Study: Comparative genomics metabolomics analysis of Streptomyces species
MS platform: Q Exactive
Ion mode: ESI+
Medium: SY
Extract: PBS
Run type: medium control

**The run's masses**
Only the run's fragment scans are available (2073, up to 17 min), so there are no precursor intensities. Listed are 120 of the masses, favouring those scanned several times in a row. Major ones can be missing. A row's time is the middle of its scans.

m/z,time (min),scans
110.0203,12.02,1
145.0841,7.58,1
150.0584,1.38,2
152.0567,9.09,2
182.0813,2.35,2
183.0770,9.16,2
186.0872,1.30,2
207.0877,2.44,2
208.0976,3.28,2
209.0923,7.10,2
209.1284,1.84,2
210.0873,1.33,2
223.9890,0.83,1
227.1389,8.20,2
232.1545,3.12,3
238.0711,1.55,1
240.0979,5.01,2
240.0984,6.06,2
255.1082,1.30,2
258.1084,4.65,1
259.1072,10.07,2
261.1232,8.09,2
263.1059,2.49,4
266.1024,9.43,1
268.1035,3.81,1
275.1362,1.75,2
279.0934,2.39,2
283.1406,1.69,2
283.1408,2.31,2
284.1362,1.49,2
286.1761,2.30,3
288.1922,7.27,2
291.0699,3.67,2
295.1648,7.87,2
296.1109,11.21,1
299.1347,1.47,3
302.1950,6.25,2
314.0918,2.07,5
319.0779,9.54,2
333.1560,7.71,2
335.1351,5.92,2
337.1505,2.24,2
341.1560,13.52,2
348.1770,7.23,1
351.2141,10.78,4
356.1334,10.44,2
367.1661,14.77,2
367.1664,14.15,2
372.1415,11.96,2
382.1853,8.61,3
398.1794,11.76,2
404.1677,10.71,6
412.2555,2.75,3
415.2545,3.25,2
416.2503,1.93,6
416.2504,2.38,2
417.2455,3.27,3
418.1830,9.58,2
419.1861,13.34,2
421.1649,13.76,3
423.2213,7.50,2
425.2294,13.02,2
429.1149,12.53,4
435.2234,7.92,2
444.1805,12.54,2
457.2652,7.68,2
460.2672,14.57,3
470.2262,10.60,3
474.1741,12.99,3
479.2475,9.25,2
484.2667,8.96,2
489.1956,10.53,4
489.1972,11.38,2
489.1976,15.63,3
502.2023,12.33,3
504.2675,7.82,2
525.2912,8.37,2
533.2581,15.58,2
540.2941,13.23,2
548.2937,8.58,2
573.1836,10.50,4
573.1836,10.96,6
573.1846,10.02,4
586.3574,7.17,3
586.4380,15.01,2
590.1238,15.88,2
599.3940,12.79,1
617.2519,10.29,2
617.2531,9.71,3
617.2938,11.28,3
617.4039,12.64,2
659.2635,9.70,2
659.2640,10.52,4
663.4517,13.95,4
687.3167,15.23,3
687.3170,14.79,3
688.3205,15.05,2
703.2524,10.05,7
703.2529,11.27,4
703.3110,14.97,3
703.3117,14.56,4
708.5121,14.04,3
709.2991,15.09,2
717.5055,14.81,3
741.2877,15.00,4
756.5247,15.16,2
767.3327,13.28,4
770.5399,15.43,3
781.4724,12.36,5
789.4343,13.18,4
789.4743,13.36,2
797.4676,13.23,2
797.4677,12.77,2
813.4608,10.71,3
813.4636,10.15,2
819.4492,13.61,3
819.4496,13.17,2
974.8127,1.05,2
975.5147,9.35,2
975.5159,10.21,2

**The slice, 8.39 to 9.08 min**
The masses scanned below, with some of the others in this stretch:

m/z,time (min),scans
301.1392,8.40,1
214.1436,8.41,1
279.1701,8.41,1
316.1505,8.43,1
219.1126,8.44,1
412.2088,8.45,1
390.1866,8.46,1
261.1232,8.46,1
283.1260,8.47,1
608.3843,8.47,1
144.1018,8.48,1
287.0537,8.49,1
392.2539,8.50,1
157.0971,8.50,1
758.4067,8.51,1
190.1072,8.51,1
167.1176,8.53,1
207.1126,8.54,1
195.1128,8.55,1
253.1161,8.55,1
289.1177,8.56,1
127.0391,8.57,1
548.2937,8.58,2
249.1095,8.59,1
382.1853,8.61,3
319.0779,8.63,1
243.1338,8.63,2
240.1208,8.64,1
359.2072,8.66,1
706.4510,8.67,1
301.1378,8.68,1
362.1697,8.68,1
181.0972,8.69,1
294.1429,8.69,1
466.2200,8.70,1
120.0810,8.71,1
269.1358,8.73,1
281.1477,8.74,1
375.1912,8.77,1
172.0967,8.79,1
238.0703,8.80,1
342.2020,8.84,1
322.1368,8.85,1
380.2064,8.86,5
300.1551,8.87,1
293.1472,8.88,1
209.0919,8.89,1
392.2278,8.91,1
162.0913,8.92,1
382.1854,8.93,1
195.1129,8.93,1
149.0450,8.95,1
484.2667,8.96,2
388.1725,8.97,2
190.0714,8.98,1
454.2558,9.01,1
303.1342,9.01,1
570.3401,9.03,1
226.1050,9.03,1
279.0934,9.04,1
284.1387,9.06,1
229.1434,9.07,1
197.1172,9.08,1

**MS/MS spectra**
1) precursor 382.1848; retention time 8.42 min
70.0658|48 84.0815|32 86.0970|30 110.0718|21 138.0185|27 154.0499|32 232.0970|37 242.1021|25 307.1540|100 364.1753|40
Likely formula C19H27NO7 ([M+H]+, ion C19H28NO7+). (p = 0.85).
Peaks:
364.1753: C19H26NO6+ loss of H2O
307.1540: C17H23O5+ loss of C2H5NO2
242.1021: C11H16NO5+
232.0970: C13H14NO3+
154.0499: C7H8NO3+
138.0185: C6H4NO3+
86.0970: C5H12N+
84.0815: C5H10N+
70.0658: C4H8N+

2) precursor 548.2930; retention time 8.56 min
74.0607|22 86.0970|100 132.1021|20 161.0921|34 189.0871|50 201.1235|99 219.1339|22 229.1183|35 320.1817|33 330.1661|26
Likely formula C23H41N5O10 ([M+H]+, ion C23H42N5O10+). (p = 0.95).
Peaks:
330.1661: C14H24N3O6+
320.1817: C13H26N3O6+
229.1183: C10H17N2O4+
219.1339: C9H19N2O4+
201.1235: C9H17N2O3+
189.0871: C7H13N2O4+
161.0921: C6H13N2O3+
132.1021: C6H14NO2+
86.0970: C5H12N+
74.0607: C3H8NO+

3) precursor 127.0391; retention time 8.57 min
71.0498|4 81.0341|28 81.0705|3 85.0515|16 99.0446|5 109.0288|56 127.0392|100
The ion is C6H7O3+. (p = 1.00).
Peaks:
127.0392: precursor
109.0288: C6H5O2+ loss of H2O
99.0446: C5H7O2+ loss of CO
81.0341: C5H5O+ loss of CH2O2
71.0498: C4H7O+ loss of C2O2

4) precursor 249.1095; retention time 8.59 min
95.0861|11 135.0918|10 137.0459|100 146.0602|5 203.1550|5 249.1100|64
Best ion formula, uncertain: C12H18NaO4+. Another ion of the same compound would help confirm this.

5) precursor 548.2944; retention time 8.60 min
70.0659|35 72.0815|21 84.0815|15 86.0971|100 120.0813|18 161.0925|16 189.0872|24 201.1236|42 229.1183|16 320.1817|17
Likely formula C23H41N5O10 ([M+H]+, ion C23H42N5O10+). (p = 0.79).
Peaks:
320.1817: C13H26N3O6+
229.1183: C10H17N2O4+
201.1236: C9H17N2O3+
189.0872: C7H13N2O4+
161.0925: C6H13N2O3+
120.0813: C8H10N+
86.0971: C5H12N+
84.0815: C5H10N+
72.0815: C4H10N+
70.0659: C4H8N+

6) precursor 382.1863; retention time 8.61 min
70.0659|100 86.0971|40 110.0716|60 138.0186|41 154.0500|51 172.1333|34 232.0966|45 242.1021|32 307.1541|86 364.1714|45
Likely formula C19H27NO7 ([M+H]+, ion C19H28NO7+). (p = 0.85).
Peaks:
307.1541: C17H23O5+ loss of C2H5NO2
242.1021: C11H16NO5+
232.0966: C13H14NO3+
172.1333: C9H18NO2+
154.0500: C7H8NO3+
138.0186: C6H4NO3+
86.0971: C5H12N+
70.0659: C4H8N+

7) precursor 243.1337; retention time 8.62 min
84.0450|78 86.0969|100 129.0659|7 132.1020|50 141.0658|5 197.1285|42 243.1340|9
Likely formula C11H18N2O4 ([M+H]+, ion C11H19N2O4+). (p = 0.83).
Possible structures for C11H18N2O4 [M+H]+ (probability):
3-(5-butan-2-yl-3,6-dioxopiperazin-2-yl)propanoic acid, CCC(C)C1NC(=O)C(CCC(=O)O)NC1=O (0.04)
PyroglutamylIsoleucine, CCC(C)C(NC(=O)C1CCC(=O)N1)C(=O)O (0.04)
Pyroglutamylleucine, CC(C)CC(NC(=O)C1CCC(=O)N1)C(=O)O (0.04)
none of these (0.88)
Peaks:
243.1340: precursor
197.1285: C10H17N2O2+ loss of CH2O2
141.0658: C6H9N2O2+
132.1020: C6H14NO2+
129.0659: C5H9N2O2+
86.0969: C5H12N+
84.0450: C4H6NO+

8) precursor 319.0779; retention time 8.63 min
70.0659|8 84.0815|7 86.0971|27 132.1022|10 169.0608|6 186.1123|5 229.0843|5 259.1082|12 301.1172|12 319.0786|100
Fragments with one fitting formula: 169.0608 C7H9N2O3+, 86.0971 C5H12N+, 84.0815 C5H10N+, 70.0659 C4H8N+.

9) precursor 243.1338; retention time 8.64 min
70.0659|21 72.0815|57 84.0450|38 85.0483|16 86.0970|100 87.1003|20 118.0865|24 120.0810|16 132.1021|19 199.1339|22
Likely formula C11H18N2O4 ([M+H]+, ion C11H19N2O4+). (p = 0.82).
Possible structures for C11H18N2O4 [M+H]+ (probability):
CC(C)CC1NC(=O)C(CCC(=O)O)NC1=O (0.07)
Pyroglutamylleucine, CC(C)CC(NC(=O)C1CCC(=O)N1)C(=O)O (0.04)
none of these (0.89)
Peaks:
132.1021: C6H14NO2+
120.0810: C8H10N+
118.0865: C5H12NO2+
86.0970: C5H12N+
84.0450: C4H6NO+
72.0815: C4H10N+
70.0659: C4H8N+

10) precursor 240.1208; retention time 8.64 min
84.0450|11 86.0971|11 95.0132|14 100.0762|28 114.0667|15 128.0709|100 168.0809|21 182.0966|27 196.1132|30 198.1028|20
Fragments with one fitting formula: 128.0709 C6H10NO2+, 100.0762 C5H10NO+, 86.0971 C5H12N+, 84.0450 C4H6NO+.

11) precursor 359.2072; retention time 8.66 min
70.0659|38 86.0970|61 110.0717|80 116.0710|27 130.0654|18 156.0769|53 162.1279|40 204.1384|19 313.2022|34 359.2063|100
Losses from the precursor: CH2O2 to 313.2022. Candidate ion formulas, none certain: C19H27N4O3+, score 0.80. The first would be C19H26N4O3 as [M+H]+. If C19H27N4O3+: assigned ions: 313.2022 C18H25N4O+, 204.1384 C13H18NO+, 162.1279 C11H16N+, 156.0769 C6H10N3O2+, 130.0654 C9H8N+, 116.0710 C5H10NO2+, 110.0717 C5H8N3+, 86.0970 C5H12N+, 70.0659 C4H8N+.

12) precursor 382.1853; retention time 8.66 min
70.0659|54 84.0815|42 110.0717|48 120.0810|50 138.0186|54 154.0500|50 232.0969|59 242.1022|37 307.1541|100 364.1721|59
Likely formula C19H27NO7 ([M+H]+, ion C19H28NO7+). (p = 0.85).
Peaks:
307.1541: C17H23O5+ loss of C2H5NO2
242.1022: C11H16NO5+
232.0969: C13H14NO3+
154.0500: C7H8NO3+
138.0186: C6H4NO3+
120.0810: C8H10N+
84.0815: C5H10N+
70.0659: C4H8N+

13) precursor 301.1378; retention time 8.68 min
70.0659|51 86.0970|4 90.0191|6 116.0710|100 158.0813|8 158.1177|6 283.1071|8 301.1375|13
Likely formula C13H20N2O6 ([M+H]+, ion C13H21N2O6+). (p = 0.97).
Possible structures for C13H20N2O6 [M+H]+ (probability):
CCC(C)C(NC(=O)C(=O)O)C(=O)N1CCCC1C(=O)O (in silico) (0.07)
CC(C)CC(NC(=O)C(=O)O)C(=O)N1CCCC1C(=O)O (in silico) (0.04)
none of these (0.89)
Peaks:
301.1375: precursor
158.1177: C8H16NO2+
158.0813: C7H12NO3+
116.0710: C5H10NO2+
90.0191: C2H4NO3+
86.0970: C5H12N+
70.0659: C4H8N+

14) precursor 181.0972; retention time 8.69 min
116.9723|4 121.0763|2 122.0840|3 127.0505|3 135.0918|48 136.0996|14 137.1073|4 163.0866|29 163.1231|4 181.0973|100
The ion is C9H13N2O2+. (p = 1.00).
Peaks:
181.0973: precursor
163.0866: C9H11N2O+ loss of H2O
137.1073: C8H13N2+ loss of CO2
136.0996: C8H12N2+•
135.0918: C8H11N2+ loss of CH2O2
127.0505: C5H7N2O2+ loss of C4H6
121.0763: C7H9N2+ loss of C2H4O2

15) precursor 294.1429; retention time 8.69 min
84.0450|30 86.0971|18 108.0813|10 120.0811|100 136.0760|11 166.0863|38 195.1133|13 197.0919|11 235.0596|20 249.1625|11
Fragments with one fitting formula: 136.0760 C8H10NO+, 120.0811 C8H10N+, 108.0813 C7H10N+, 86.0971 C5H12N+, 84.0450 C4H6NO+.

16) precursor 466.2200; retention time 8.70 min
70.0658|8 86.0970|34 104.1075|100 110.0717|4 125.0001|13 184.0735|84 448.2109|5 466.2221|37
Best ion formula, uncertain: C20H37NO9P+. (p = 0.75).
Peaks:
466.2221: precursor
448.2109: C20H35NO8P+ loss of H2O
184.0735: C5H15NO4P+
125.0001: C2H6O4P+
104.1075: C5H14NO+
86.0970: C5H12N+
70.0658: C4H8N+

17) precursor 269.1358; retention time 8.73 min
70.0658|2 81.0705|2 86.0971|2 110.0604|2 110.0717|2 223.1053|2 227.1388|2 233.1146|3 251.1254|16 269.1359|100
Best formula C10H16N6O3 as [M+H]+; not identified further.
Peaks:
269.1359: precursor
251.1254: C10H15N6O2+ loss of H2O
233.1146: C10H13N6O+ loss of 2 H2O
227.1388: C9H17N5O2+•
110.0717: C5H8N3+
110.0604: C6H8NO+
86.0971: C5H12N+
81.0705: C6H9+
70.0658: C4H8N+

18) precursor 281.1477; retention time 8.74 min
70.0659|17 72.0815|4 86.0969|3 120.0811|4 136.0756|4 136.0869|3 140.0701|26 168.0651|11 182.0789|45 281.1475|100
Fragments with one fitting formula: 136.0869 C7H10N3+, 136.0756 C8H10NO+, 86.0969 C5H12N+, 72.0815 C4H10N+, 70.0659 C4H8N+.

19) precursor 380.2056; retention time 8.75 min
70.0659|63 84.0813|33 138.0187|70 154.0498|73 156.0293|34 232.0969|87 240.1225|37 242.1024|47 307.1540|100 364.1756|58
Likely formula C20H29NO6 ([M+H]+, ion C20H30NO6+). (p = 0.85).
Peaks:
364.1756: C19H26NO6+ loss of CH4
307.1540: C17H23O5+ loss of C3H7NO
242.1024: C11H16NO5+
232.0969: C13H14NO3+
156.0293: C6H6NO4+
154.0498: C7H8NO3+
138.0187: C6H4NO3+
84.0813: C5H10N+
70.0659: C4H8N+

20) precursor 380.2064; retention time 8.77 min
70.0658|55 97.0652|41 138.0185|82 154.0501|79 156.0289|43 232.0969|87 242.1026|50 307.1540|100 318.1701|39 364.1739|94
Likely formula C20H29NO6 ([M+H]+, ion C20H30NO6+). (p = 0.84).
Peaks:
318.1701: C18H24NO4+ loss of C2H6O2
307.1540: C17H23O5+ loss of C3H7NO
242.1026: C11H16NO5+
232.0969: C13H14NO3+
156.0289: C6H6NO4+
154.0501: C7H8NO3+
138.0185: C6H4NO3+
97.0652: C6H9O+
70.0658: C4H8N+

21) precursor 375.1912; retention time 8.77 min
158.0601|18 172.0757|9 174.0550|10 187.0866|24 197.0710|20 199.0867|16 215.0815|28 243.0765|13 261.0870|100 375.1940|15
C20H27N2O5+ fits the precursor's mass; [M+H]+ of C20H26N2O5. Structure not assigned.
Peaks:
375.1940: precursor
261.0870: C13H13N2O4+
243.0765: C13H11N2O3+
215.0815: C12H11N2O2+
199.0867: C12H11N2O+
197.0710: C12H9N2O+
187.0866: C11H11N2O+
174.0550: C10H8NO2+
172.0757: C11H10NO+
158.0601: C10H8NO+

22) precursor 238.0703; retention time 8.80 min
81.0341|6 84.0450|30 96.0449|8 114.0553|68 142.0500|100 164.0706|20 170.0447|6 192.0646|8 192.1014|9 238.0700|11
[M+H]+ of C11H11NO5; best candidate, uncertain: O=C(CN1C(=O)CCC1C(=O)O)c1ccco1. (p = 0.68).
Possible structures for C11H11NO5 [M+H]+ (probability):
O=C(CN1C(=O)CCC1C(=O)O)c1ccco1 (0.68)
none of these (0.32)
Peaks:
238.0700: precursor
170.0447: C7H8NO4+ loss of C4H4O
164.0706: C9H10NO2+ loss of C2H2O3
142.0500: C6H8NO3+ loss of C5H4O2
114.0553: C5H8NO2+
96.0449: C5H6NO+
84.0450: C4H6NO+
81.0341: C5H5O+

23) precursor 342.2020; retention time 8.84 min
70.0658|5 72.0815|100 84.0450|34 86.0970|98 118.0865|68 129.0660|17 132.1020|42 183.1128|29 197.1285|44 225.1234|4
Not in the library, but it fragments like Pyroglutamylvaline (CC(C)C(NC(=O)C1CCC(=O)N1)C(=O)O) offset by +113.0841 = +C6H11NO. Ion C16H28N3O5+, neutral C16H27N3O5. The scaffold is a hypothesis.
Peaks:
197.1285: C10H17N2O2+
183.1128: C9H15N2O2+
129.0660: C5H9N2O2+
118.0865: C5H12NO2+
86.0970: C5H12N+
84.0450: C4H6NO+
72.0815: C4H10N+
70.0658: C4H8N+

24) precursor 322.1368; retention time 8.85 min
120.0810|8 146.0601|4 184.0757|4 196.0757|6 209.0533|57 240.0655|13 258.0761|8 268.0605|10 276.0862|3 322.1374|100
Likely formula C13H21N3O5 ([M+Na]+, ion C13H21N3NaO5+). Another ion of the same compound would help confirm this. (p = 0.73).
Peaks:
322.1374: precursor
209.0533: C7H10N2NaO4+
184.0757: C12H10NO+
146.0601: C9H8NO+
120.0810: C8H10N+

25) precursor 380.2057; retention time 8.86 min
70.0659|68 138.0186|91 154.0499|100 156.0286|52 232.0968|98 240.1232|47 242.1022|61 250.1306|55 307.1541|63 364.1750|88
Likely formula C20H29NO6 ([M+H]+, ion C20H30NO6+). (p = 0.84).
Peaks:
364.1750: C19H26NO6+ loss of CH4
307.1541: C17H23O5+ loss of C3H7NO
242.1022: C11H16NO5+
240.1232: C12H18NO4+
232.0968: C13H14NO3+
156.0286: C6H6NO4+
154.0499: C7H8NO3+
138.0186: C6H4NO3+
70.0659: C4H8N+

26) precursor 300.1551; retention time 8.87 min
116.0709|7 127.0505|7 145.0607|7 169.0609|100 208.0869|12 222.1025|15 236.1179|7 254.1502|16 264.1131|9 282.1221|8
Appears at about the same time as scan 24, and together they fit one molecule, C13H21N3O5, as [M+Na]+ there and [M+H]+ here. So this ion is probably C13H22N3O5+.
Peaks:
254.1502: C12H20N3O3+ loss of CH2O2
169.0609: C7H9N2O3+
145.0607: C5H9N2O3+
127.0505: C5H7N2O2+
116.0709: C5H10NO2+

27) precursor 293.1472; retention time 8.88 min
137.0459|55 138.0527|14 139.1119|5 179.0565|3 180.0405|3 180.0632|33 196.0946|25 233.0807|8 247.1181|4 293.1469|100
Best ion formula, uncertain: C13H22N2NaO4+. (p = 0.55).
Possible structures for C13H22N2O4 [M+Na]+ (probability):
CC(=O)NC(CC(C)C)C(=O)N1CCCC1C(=O)O (0.14)
none of these (0.86)
Peaks:
293.1469: precursor
196.0946: C8H15NNaO3+ loss of C5H7NO
180.0632: C7H11NNaO3+
139.1119: C9H15O+
138.0527: C5H9NNaO2+

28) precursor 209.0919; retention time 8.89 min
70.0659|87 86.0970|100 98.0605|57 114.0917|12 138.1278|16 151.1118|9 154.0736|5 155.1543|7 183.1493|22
Best ion formula, uncertain: C10H13N2O3+.

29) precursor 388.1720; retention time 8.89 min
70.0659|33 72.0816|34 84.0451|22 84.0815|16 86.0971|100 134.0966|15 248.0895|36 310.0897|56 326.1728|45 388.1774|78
Fragments with one fitting formula: 134.0966 C9H12N+, 86.0971 C5H12N+, 84.0815 C5H10N+, 84.0451 C4H6NO+.

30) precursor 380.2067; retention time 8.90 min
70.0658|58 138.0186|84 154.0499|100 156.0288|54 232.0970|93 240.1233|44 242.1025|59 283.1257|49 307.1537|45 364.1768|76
Likely formula C20H29NO6 ([M+H]+, ion C20H30NO6+). (p = 0.85).
Peaks:
364.1768: C19H26NO6+ loss of CH4
307.1537: C17H23O5+ loss of C3H7NO
242.1025: C11H16NO5+
240.1233: C12H18NO4+
232.0970: C13H14NO3+
156.0288: C6H6NO4+
154.0499: C7H8NO3+
138.0186: C6H4NO3+
70.0658: C4H8N+

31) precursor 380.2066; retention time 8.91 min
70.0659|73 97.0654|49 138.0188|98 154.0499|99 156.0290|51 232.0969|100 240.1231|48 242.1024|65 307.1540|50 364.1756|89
Likely formula C20H29NO6 ([M+H]+, ion C20H30NO6+). (p = 0.85).
Peaks:
364.1756: C19H26NO6+ loss of CH4
307.1540: C17H23O5+ loss of C3H7NO
242.1024: C11H16NO5+
240.1231: C12H18NO4+
232.0969: C13H14NO3+
156.0290: C6H6NO4+
154.0499: C7H8NO3+
138.0188: C6H4NO3+
97.0654: C6H9O+
70.0659: C4H8N+

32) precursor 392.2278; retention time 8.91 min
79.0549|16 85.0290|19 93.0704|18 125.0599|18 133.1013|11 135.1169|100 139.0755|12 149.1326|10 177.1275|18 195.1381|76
The ion is C18H34NO8+. (p = 1.00).
Peaks:
195.1381: C12H19O2+
177.1275: C12H17O+
149.1326: C11H17+
139.0755: C8H11O2+
135.1169: C10H15+
133.1013: C10H13+
125.0599: C7H9O2+
93.0704: C7H9+
85.0290: C4H5O2+
79.0549: C6H7+

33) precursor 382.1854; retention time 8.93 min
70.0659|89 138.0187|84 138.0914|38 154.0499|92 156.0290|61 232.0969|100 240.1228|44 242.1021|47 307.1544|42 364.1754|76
Likely formula C19H27NO7 ([M+H]+, ion C19H28NO7+). (p = 0.85).
Peaks:
364.1754: C19H26NO6+ loss of H2O
307.1544: C17H23O5+ loss of C2H5NO2
242.1021: C11H16NO5+
240.1228: C12H18NO4+
232.0969: C13H14NO3+
156.0290: C6H6NO4+
154.0499: C7H8NO3+
138.0914: C8H12NO+
138.0187: C6H4NO3+
70.0659: C4H8N+

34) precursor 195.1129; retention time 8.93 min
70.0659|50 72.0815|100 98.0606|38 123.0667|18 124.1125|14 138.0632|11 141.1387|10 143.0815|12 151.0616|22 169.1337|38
Likely formula C10H14N2O2 ([M+H]+, ion C10H15N2O2+). (p = 0.80).
Peaks:
143.0815: C6H11N2O2+ loss of C4H4
124.1125: C8H14N+ loss of C2HNO2
98.0606: C5H8NO+ loss of C5H7NO
72.0815: C4H10N+
70.0659: C4H8N+

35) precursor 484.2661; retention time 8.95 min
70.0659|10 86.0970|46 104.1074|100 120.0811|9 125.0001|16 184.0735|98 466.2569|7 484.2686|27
Likely formula C21H42NO9P ([M+H]+, ion C21H43NO9P+). (p = 0.96).
Peaks:
484.2686: precursor
466.2569: C21H41NO8P+ loss of H2O
184.0735: C5H15NO4P+
125.0001: C2H6O4P+
120.0811: C8H10N+
104.1074: C5H14NO+
86.0970: C5H12N+
70.0659: C4H8N+

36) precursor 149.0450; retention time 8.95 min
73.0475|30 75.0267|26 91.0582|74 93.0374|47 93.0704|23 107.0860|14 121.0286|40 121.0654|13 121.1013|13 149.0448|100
Not annotated.

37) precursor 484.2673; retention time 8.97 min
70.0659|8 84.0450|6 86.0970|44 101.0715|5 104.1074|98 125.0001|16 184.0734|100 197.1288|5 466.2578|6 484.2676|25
Likely formula C21H42NO9P ([M+H]+, ion C21H43NO9P+). (p = 0.96).
Peaks:
484.2676: precursor
466.2578: C21H41NO8P+ loss of H2O
184.0734: C5H15NO4P+
125.0001: C2H6O4P+
104.1074: C5H14NO+
86.0970: C5H12N+
84.0450: C4H6NO+
70.0659: C4H8N+

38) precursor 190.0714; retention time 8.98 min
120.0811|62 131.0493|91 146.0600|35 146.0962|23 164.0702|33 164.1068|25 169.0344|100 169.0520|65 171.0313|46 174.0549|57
Reads as siloxane background ion. A better scan would help confirm this. (p = 0.93)

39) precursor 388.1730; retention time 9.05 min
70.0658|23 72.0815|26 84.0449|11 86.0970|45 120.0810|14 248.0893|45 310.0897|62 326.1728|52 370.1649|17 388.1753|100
Best ion formula, uncertain: C19H27NNaO6+. (p = 0.67).
Possible structures for C19H27NO6 [M+Na]+ (probability):
Harzianic acid, CCCC=CC=CC(O)=C1C(=O)C(CC(O)(C(=O)O)C(C)C)N(C)C1=O (0.13)
CCCC=CC=CC(O)=C1C(=O)NC(CC(O)(C(=O)O)C(C)CC)C1=O (in silico) (0.04)
none of these (0.83)
Peaks:
388.1753: precursor
326.1728: C18H25NNaO3+ loss of CH2O3
248.0893: C11H15NNaO4+
120.0810: C8H10N+
86.0970: C5H12N+
84.0449: C4H6NO+
72.0815: C4H10N+
70.0658: C4H8N+

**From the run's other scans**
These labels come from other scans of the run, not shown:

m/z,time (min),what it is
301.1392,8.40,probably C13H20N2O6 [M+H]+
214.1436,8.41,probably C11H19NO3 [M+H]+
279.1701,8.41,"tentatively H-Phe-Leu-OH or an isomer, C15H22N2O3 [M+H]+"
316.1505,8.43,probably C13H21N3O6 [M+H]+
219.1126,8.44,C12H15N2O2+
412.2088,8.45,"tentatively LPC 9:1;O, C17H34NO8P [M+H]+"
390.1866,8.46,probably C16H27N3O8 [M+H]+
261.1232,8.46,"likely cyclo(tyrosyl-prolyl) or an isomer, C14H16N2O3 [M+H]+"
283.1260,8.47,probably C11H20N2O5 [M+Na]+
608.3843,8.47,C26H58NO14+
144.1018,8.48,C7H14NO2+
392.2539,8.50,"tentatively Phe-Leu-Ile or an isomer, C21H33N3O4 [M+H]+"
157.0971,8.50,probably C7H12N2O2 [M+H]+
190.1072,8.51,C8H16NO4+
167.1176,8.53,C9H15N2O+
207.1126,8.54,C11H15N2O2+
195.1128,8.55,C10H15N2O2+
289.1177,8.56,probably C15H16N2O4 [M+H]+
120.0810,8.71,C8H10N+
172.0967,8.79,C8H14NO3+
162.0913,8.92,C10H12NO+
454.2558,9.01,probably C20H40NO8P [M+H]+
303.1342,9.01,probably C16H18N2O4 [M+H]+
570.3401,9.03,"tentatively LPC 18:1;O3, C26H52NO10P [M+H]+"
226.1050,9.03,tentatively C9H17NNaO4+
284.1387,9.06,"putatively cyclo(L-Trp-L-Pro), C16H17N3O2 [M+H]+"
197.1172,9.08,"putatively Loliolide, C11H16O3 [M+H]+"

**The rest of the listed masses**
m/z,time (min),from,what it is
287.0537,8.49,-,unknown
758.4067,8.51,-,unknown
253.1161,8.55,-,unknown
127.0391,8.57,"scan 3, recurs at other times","C6H7O3+ (perhaps background, or a peak's tail)"
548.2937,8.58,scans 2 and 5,probably C23H41N5O10 [M+H]+
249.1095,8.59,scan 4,tentatively C12H18NaO4+
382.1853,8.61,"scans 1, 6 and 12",probably C19H27NO7 [M+H]+
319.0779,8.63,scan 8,unknown
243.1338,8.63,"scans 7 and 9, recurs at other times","probably C11H18N2O4 [M+H]+ (perhaps background, or a peak's tail)"
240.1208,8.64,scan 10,unknown
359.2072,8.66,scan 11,unknown
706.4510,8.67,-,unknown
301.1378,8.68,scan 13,probably C13H20N2O6 [M+H]+
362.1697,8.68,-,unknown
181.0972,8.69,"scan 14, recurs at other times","C9H13N2O2+ (perhaps background, or a peak's tail)"
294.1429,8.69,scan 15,unknown
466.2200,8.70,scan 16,tentatively C20H37NO9P+
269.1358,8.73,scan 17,probably C10H16N6O3 [M+H]+
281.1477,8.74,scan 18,unknown
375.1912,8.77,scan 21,probably C20H26N2O5 [M+H]+
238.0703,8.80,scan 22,"tentatively O=C(CN1C(=O)CCC1C(=O)O)c1ccco1, C11H11NO5 [M+H]+"
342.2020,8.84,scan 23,C16H28N3O5+
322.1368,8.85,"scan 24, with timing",probably [M+Na]+ of the molecule that gives 300.1551 (C13H21N3O5)
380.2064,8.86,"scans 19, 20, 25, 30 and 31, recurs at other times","probably C20H29NO6 [M+H]+ (perhaps background, or a peak's tail)"
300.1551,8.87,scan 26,probably C13H21N3O5 [M+H]+
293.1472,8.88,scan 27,tentatively C13H22N2NaO4+
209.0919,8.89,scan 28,tentatively C10H13N2O3+
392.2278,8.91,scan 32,C18H34NO8+
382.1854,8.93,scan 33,probably C19H27NO7 [M+H]+
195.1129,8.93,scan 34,probably C10H14N2O2 [M+H]+
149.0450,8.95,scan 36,unknown
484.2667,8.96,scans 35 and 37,probably C21H42NO9P [M+H]+
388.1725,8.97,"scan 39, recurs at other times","tentatively C19H27NNaO6+ (perhaps background, or a peak's tail)"
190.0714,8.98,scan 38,probably a siloxane background ion
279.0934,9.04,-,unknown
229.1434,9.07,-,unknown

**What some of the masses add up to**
- At 8.87 min, 2 masses probably come from one molecule, C13H21N3O5: 300.1551 [M+H]+ and 322.1368 [M+Na]+.